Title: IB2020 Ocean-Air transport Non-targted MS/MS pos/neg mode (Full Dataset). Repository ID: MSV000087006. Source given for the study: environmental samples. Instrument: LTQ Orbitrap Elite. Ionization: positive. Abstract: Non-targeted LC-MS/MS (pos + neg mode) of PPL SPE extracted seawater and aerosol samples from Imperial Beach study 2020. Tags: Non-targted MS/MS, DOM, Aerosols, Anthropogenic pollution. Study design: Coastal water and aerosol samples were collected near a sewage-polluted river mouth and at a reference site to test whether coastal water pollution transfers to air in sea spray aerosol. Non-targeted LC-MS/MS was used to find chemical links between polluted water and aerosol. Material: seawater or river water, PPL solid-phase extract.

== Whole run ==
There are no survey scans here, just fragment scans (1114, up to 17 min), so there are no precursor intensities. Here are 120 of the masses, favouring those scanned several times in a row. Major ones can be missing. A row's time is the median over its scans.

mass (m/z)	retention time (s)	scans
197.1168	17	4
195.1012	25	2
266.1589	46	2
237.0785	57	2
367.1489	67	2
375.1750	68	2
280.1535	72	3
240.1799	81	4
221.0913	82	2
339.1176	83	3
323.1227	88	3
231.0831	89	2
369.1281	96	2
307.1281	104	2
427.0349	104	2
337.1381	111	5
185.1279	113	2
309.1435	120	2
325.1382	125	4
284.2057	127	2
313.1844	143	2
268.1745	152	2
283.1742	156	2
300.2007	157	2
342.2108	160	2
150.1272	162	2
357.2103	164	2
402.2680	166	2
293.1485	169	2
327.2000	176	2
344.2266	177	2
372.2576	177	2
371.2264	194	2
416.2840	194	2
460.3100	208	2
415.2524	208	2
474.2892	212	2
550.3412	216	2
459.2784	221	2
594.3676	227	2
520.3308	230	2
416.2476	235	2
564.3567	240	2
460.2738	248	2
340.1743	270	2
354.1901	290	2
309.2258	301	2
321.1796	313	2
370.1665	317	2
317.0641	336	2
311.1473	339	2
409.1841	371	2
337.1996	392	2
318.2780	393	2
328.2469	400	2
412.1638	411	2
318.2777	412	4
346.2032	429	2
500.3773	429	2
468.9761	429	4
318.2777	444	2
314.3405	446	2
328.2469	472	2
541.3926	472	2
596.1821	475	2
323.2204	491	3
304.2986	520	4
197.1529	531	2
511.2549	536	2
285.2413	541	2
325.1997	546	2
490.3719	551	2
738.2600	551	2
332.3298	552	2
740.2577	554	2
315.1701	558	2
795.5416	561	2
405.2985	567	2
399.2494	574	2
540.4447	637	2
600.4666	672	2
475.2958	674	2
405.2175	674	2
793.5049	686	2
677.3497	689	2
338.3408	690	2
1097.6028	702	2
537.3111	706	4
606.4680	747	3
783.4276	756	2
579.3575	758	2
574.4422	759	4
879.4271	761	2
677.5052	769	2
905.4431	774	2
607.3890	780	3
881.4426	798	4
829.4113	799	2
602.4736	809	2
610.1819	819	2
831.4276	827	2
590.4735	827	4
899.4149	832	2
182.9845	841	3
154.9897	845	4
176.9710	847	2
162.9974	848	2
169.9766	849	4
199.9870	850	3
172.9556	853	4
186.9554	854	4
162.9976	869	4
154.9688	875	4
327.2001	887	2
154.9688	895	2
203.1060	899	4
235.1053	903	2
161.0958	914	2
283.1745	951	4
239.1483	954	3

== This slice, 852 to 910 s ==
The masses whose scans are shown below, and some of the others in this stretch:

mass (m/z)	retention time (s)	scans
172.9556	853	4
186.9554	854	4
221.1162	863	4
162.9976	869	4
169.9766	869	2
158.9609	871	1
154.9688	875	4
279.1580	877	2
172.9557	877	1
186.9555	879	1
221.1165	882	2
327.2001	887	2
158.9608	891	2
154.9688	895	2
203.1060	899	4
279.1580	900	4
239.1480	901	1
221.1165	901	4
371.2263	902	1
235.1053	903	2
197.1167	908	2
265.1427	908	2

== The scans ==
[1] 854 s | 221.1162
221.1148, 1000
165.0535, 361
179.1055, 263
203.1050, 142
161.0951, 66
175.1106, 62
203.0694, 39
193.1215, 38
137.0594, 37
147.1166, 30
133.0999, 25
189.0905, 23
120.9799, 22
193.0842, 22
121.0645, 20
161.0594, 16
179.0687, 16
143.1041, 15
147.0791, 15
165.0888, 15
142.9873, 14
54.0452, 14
Ion formula C13H17O3+; adduct and structure open. (p = 1.00).
Annotated peaks: 121.0645 C8H9O+ | 133.0999 C10H13+ (loss of C3H4O3) | 137.0594 C8H9O2+ (loss of C5H8O) | 147.0791 C10H11O+ (loss of C3H6O2) | 147.1166 C11H15+ (loss of C2H2O3) | 161.0594 C10H9O2+ (loss of C3H8O) | 161.0951 C11H13O+ (loss of C2H4O2) | 165.0535 C9H9O3+ (loss of C4H8) | 175.1106 C12H15O+ (loss of CH2O2) | 179.0687 C10H11O3+ (loss of C3H6) | 179.1055 C11H15O2+ (loss of C2H2O) | 189.0905 C12H13O2+ (loss of CH4O) | 193.0842 C11H13O3+ (loss of C2H4) | 193.1215 C12H17O2+ (loss of CO) | 203.1050 C13H15O2+ (loss of H2O) | 221.1148 C13H17O3+ precursor

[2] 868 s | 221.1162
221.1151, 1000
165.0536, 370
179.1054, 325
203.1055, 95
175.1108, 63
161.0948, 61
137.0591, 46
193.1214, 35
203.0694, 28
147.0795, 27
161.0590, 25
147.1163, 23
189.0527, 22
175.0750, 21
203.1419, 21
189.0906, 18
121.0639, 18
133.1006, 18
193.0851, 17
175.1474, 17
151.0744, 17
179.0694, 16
Ion formula C13H17O3+; adduct and structure open. (p = 1.00).
Annotated peaks: 121.0639 C8H9O+ | 133.1006 C10H13+ (loss of C3H4O3) | 137.0591 C8H9O2+ (loss of C5H8O) | 147.0795 C10H11O+ (loss of C3H6O2) | 147.1163 C11H15+ (loss of C2H2O3) | 151.0744 C9H11O2+ (loss of C4H6O) | 161.0590 C10H9O2+ (loss of C3H8O) | 161.0948 C11H13O+ (loss of C2H4O2) | 165.0536 C9H9O3+ (loss of C4H8) | 175.0750 C11H11O2+ (loss of C2H6O) | 175.1108 C12H15O+ (loss of CH2O2) | 179.0694 C10H11O3+ (loss of C3H6) | 179.1054 C11H15O2+ (loss of C2H2O) | 189.0906 C12H13O2+ (loss of CH4O) | 193.0851 C11H13O3+ (loss of C2H4) | 193.1214 C12H17O2+ (loss of CO) | 203.1055 C13H15O2+ (loss of H2O) | 221.1151 C13H17O3+ precursor

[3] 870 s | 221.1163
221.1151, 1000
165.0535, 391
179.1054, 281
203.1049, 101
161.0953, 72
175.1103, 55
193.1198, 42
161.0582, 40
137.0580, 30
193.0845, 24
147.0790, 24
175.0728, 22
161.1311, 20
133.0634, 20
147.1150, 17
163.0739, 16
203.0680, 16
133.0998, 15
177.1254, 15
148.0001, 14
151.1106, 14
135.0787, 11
Ion formula C13H17O3+; adduct and structure open. (p = 1.00).
Annotated peaks: 133.0634 C9H9O+ (loss of C4H8O2) | 137.0580 C8H9O2+ (loss of C5H8O) | 147.0790 C10H11O+ (loss of C3H6O2) | 147.1150 C11H15+ (loss of C2H2O3) | 161.0582 C10H9O2+ (loss of C3H8O) | 161.0953 C11H13O+ (loss of C2H4O2) | 163.0739 C10H11O2+ (loss of C3H6O) | 165.0535 C9H9O3+ (loss of C4H8) | 175.1103 C12H15O+ (loss of CH2O2) | 179.1054 C11H15O2+ (loss of C2H2O) | 193.0845 C11H13O3+ (loss of C2H4) | 203.1049 C13H15O2+ (loss of H2O) | 221.1151 C13H17O3+ precursor

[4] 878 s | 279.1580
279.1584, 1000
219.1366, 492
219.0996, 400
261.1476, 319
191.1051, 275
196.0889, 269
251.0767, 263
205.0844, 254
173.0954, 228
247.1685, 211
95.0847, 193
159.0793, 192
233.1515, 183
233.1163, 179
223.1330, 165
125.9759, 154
Ion formula C16H23O4+; adduct and structure open. (p = 0.99).
Annotated peaks: 95.0847 C7H11+ | 159.0793 C11H11O+ | 173.0954 C12H13O+ | 191.1051 C12H15O2+ (loss of C4H8O2) | 205.0844 C12H13O3+ (loss of C4H10O) | 219.0996 C13H15O3+ (loss of C3H8O) | 219.1366 C14H19O2+ (loss of C2H4O2) | 233.1163 C14H17O3+ (loss of C2H6O) | 233.1515 C15H21O2+ (loss of CH2O2) | 261.1476 C16H21O3+ (loss of H2O) | 279.1584 C16H23O4+ precursor

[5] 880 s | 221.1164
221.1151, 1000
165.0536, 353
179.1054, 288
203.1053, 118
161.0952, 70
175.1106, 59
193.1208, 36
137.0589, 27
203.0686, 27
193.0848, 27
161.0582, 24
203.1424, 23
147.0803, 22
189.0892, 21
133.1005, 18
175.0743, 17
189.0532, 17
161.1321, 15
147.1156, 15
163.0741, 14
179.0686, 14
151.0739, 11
Ion formula C13H17O3+; adduct and structure open. (p = 1.00).
Annotated peaks: 133.1005 C10H13+ (loss of C3H4O3) | 137.0589 C8H9O2+ (loss of C5H8O) | 147.0803 C10H11O+ (loss of C3H6O2) | 147.1156 C11H15+ (loss of C2H2O3) | 161.0582 C10H9O2+ (loss of C3H8O) | 161.0952 C11H13O+ (loss of C2H4O2) | 165.0536 C9H9O3+ (loss of C4H8) | 175.0743 C11H11O2+ (loss of C2H6O) | 175.1106 C12H15O+ (loss of CH2O2) | 179.1054 C11H15O2+ (loss of C2H2O) | 189.0892 C12H13O2+ (loss of CH4O) | 193.0848 C11H13O3+ (loss of C2H4) | 193.1208 C12H17O2+ (loss of CO) | 203.1053 C13H15O2+ (loss of H2O) | 221.1151 C13H17O3+ precursor

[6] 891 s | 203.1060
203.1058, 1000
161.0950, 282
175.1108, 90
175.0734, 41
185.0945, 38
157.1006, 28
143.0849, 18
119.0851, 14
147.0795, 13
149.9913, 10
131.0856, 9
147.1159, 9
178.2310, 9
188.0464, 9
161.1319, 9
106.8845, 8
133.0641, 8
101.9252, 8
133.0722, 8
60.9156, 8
Ion formula C13H15O2+; adduct and structure open. (p = 1.00).
Annotated peaks: 119.0851 C9H11+ (loss of C4H4O2) | 143.0849 C11H11+ (loss of C2H4O2) | 147.0795 C10H11O+ (loss of C3H4O) | 157.1006 C12H13+ (loss of CH2O2) | 161.0950 C11H13O+ (loss of C2H2O) | 175.0734 C11H11O2+ (loss of C2H4) | 175.1108 C12H15O+ (loss of CO) | 185.0945 C13H13O+ (loss of H2O) | 203.1058 C13H15O2+ precursor

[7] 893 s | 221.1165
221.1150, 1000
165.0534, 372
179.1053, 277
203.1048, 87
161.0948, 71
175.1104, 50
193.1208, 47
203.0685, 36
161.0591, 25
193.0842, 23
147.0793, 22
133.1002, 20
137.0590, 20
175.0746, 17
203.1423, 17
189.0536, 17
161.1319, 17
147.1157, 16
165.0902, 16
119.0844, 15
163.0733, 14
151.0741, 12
Ion formula C13H17O3+; adduct and structure open. (p = 1.00).
Annotated peaks: 119.0844 C9H11+ | 133.1002 C10H13+ (loss of C3H4O3) | 137.0590 C8H9O2+ (loss of C5H8O) | 147.0793 C10H11O+ (loss of C3H6O2) | 147.1157 C11H15+ (loss of C2H2O3) | 161.0591 C10H9O2+ (loss of C3H8O) | 161.0948 C11H13O+ (loss of C2H4O2) | 165.0534 C9H9O3+ (loss of C4H8) | 165.0902 C10H13O2+ (loss of C3H4O) | 175.0746 C11H11O2+ (loss of C2H6O) | 175.1104 C12H15O+ (loss of CH2O2) | 179.1053 C11H15O2+ (loss of C2H2O) | 193.0842 C11H13O3+ (loss of C2H4) | 193.1208 C12H17O2+ (loss of CO) | 203.1048 C13H15O2+ (loss of H2O) | 221.1150 C13H17O3+ precursor

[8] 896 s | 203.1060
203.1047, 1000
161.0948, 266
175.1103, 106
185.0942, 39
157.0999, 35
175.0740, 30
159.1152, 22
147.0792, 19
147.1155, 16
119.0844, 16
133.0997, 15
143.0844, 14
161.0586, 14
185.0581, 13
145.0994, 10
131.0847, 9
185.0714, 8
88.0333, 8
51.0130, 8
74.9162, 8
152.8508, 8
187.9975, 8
Ion formula C13H15O2+; adduct and structure open. (p = 1.00).
Annotated peaks: 119.0844 C9H11+ (loss of C4H4O2) | 133.0997 C10H13+ (loss of C3H2O2) | 143.0844 C11H11+ (loss of C2H4O2) | 147.0792 C10H11O+ (loss of C3H4O) | 147.1155 C11H15+ (loss of C2O2) | 157.0999 C12H13+ (loss of CH2O2) | 159.1152 C12H15+ (loss of CO2) | 161.0586 C10H9O2+ (loss of C3H6) | 161.0948 C11H13O+ (loss of C2H2O) | 175.0740 C11H11O2+ (loss of C2H4) | 175.1103 C12H15O+ (loss of CO) | 185.0942 C13H13O+ (loss of H2O) | 203.1047 C13H15O2+ precursor

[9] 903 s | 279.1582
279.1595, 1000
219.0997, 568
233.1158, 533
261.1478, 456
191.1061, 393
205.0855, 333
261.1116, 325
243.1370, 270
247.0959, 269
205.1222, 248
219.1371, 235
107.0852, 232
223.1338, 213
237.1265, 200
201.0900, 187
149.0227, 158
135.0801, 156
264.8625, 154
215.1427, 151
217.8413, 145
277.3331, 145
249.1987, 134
Ion formula C16H23O4+; adduct and structure open. (p = 0.99).
Annotated peaks: 107.0852 C8H11+ | 135.0801 C9H11O+ | 149.0227 C8H5O3+ | 191.1061 C12H15O2+ (loss of C4H8O2) | 201.0900 C13H13O2+ | 205.0855 C12H13O3+ (loss of C4H10O) | 219.0997 C13H15O3+ (loss of C3H8O) | 219.1371 C14H19O2+ (loss of C2H4O2) | 233.1158 C14H17O3+ (loss of C2H6O) | 243.1370 C16H19O2+ (loss of 2 H2O) | 279.1595 C16H23O4+ precursor

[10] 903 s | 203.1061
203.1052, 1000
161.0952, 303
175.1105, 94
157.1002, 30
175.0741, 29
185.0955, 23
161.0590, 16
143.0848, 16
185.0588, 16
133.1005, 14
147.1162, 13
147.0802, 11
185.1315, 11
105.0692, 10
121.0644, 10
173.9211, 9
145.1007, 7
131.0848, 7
Ion formula C13H15O2+; adduct and structure open. (p = 1.00).
Annotated peaks: 133.1005 C10H13+ (loss of C3H2O2) | 143.0848 C11H11+ (loss of C2H4O2) | 147.1162 C11H15+ (loss of C2O2) | 157.1002 C12H13+ (loss of CH2O2) | 161.0590 C10H9O2+ (loss of C3H6) | 161.0952 C11H13O+ (loss of C2H2O) | 175.0741 C11H11O2+ (loss of C2H4) | 175.1105 C12H15O+ (loss of CO) | 185.0955 C13H13O+ (loss of H2O) | 203.1052 C13H15O2+ precursor

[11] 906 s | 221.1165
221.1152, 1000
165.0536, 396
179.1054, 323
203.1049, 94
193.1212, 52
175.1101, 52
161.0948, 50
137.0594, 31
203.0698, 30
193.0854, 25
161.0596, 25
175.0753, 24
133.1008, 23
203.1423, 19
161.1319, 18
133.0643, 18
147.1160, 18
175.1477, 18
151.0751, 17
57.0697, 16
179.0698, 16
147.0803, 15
Ion formula C13H17O3+; adduct and structure open. (p = 1.00).
Annotated peaks: 57.0697 C4H9+ | 133.0643 C9H9O+ (loss of C4H8O2) | 133.1008 C10H13+ (loss of C3H4O3) | 137.0594 C8H9O2+ (loss of C5H8O) | 147.1160 C11H15+ (loss of C2H2O3) | 151.0751 C9H11O2+ (loss of C4H6O) | 161.0596 C10H9O2+ (loss of C3H8O) | 161.0948 C11H13O+ (loss of C2H4O2) | 165.0536 C9H9O3+ (loss of C4H8) | 175.1101 C12H15O+ (loss of CH2O2) | 179.0698 C10H11O3+ (loss of C3H6) | 179.1054 C11H15O2+ (loss of C2H2O) | 193.0854 C11H13O3+ (loss of C2H4) | 193.1212 C12H17O2+ (loss of CO) | 203.1049 C13H15O2+ (loss of H2O) | 221.1152 C13H17O3+ precursor

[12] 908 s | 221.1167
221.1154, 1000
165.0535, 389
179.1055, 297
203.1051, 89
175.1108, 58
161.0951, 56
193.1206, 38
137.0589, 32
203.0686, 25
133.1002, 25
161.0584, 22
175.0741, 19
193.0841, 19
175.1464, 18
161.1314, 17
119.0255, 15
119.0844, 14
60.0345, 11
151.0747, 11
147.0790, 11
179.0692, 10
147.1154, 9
Ion formula C13H17O3+; adduct and structure open. (p = 1.00).
Annotated peaks: 133.1002 C10H13+ (loss of C3H4O3) | 137.0589 C8H9O2+ (loss of C5H8O) | 161.0584 C10H9O2+ (loss of C3H8O) | 161.0951 C11H13O+ (loss of C2H4O2) | 165.0535 C9H9O3+ (loss of C4H8) | 175.0741 C11H11O2+ (loss of C2H6O) | 175.1108 C12H15O+ (loss of CH2O2) | 179.1055 C11H15O2+ (loss of C2H2O) | 193.0841 C11H13O3+ (loss of C2H4) | 193.1206 C12H17O2+ (loss of CO) | 203.1051 C13H15O2+ (loss of H2O) | 221.1154 C13H17O3+ precursor

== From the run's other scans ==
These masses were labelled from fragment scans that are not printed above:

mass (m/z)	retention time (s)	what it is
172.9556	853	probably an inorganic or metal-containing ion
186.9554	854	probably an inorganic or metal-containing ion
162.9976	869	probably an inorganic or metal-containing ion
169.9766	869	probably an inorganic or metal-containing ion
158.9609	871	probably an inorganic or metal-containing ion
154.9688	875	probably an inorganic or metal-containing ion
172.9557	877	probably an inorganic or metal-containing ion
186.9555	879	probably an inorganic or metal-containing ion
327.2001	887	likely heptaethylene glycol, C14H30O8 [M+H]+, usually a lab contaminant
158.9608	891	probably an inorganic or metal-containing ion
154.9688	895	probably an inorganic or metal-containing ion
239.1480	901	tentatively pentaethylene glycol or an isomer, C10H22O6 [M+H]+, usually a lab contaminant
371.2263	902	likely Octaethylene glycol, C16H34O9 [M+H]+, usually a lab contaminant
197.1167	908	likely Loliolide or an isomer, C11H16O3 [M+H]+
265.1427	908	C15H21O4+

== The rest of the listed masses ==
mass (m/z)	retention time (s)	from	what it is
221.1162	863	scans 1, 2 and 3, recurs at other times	C13H17O3+ (perhaps background, or a peak's tail)
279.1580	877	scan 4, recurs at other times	C16H23O4+ (perhaps background, or a peak's tail)
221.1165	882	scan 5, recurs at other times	C13H17O3+ (perhaps background, or a peak's tail)
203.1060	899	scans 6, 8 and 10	C13H15O2+
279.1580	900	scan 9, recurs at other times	C16H23O4+ (perhaps background, or a peak's tail)
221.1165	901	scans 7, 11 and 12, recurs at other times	C13H17O3+ (perhaps background, or a peak's tail)
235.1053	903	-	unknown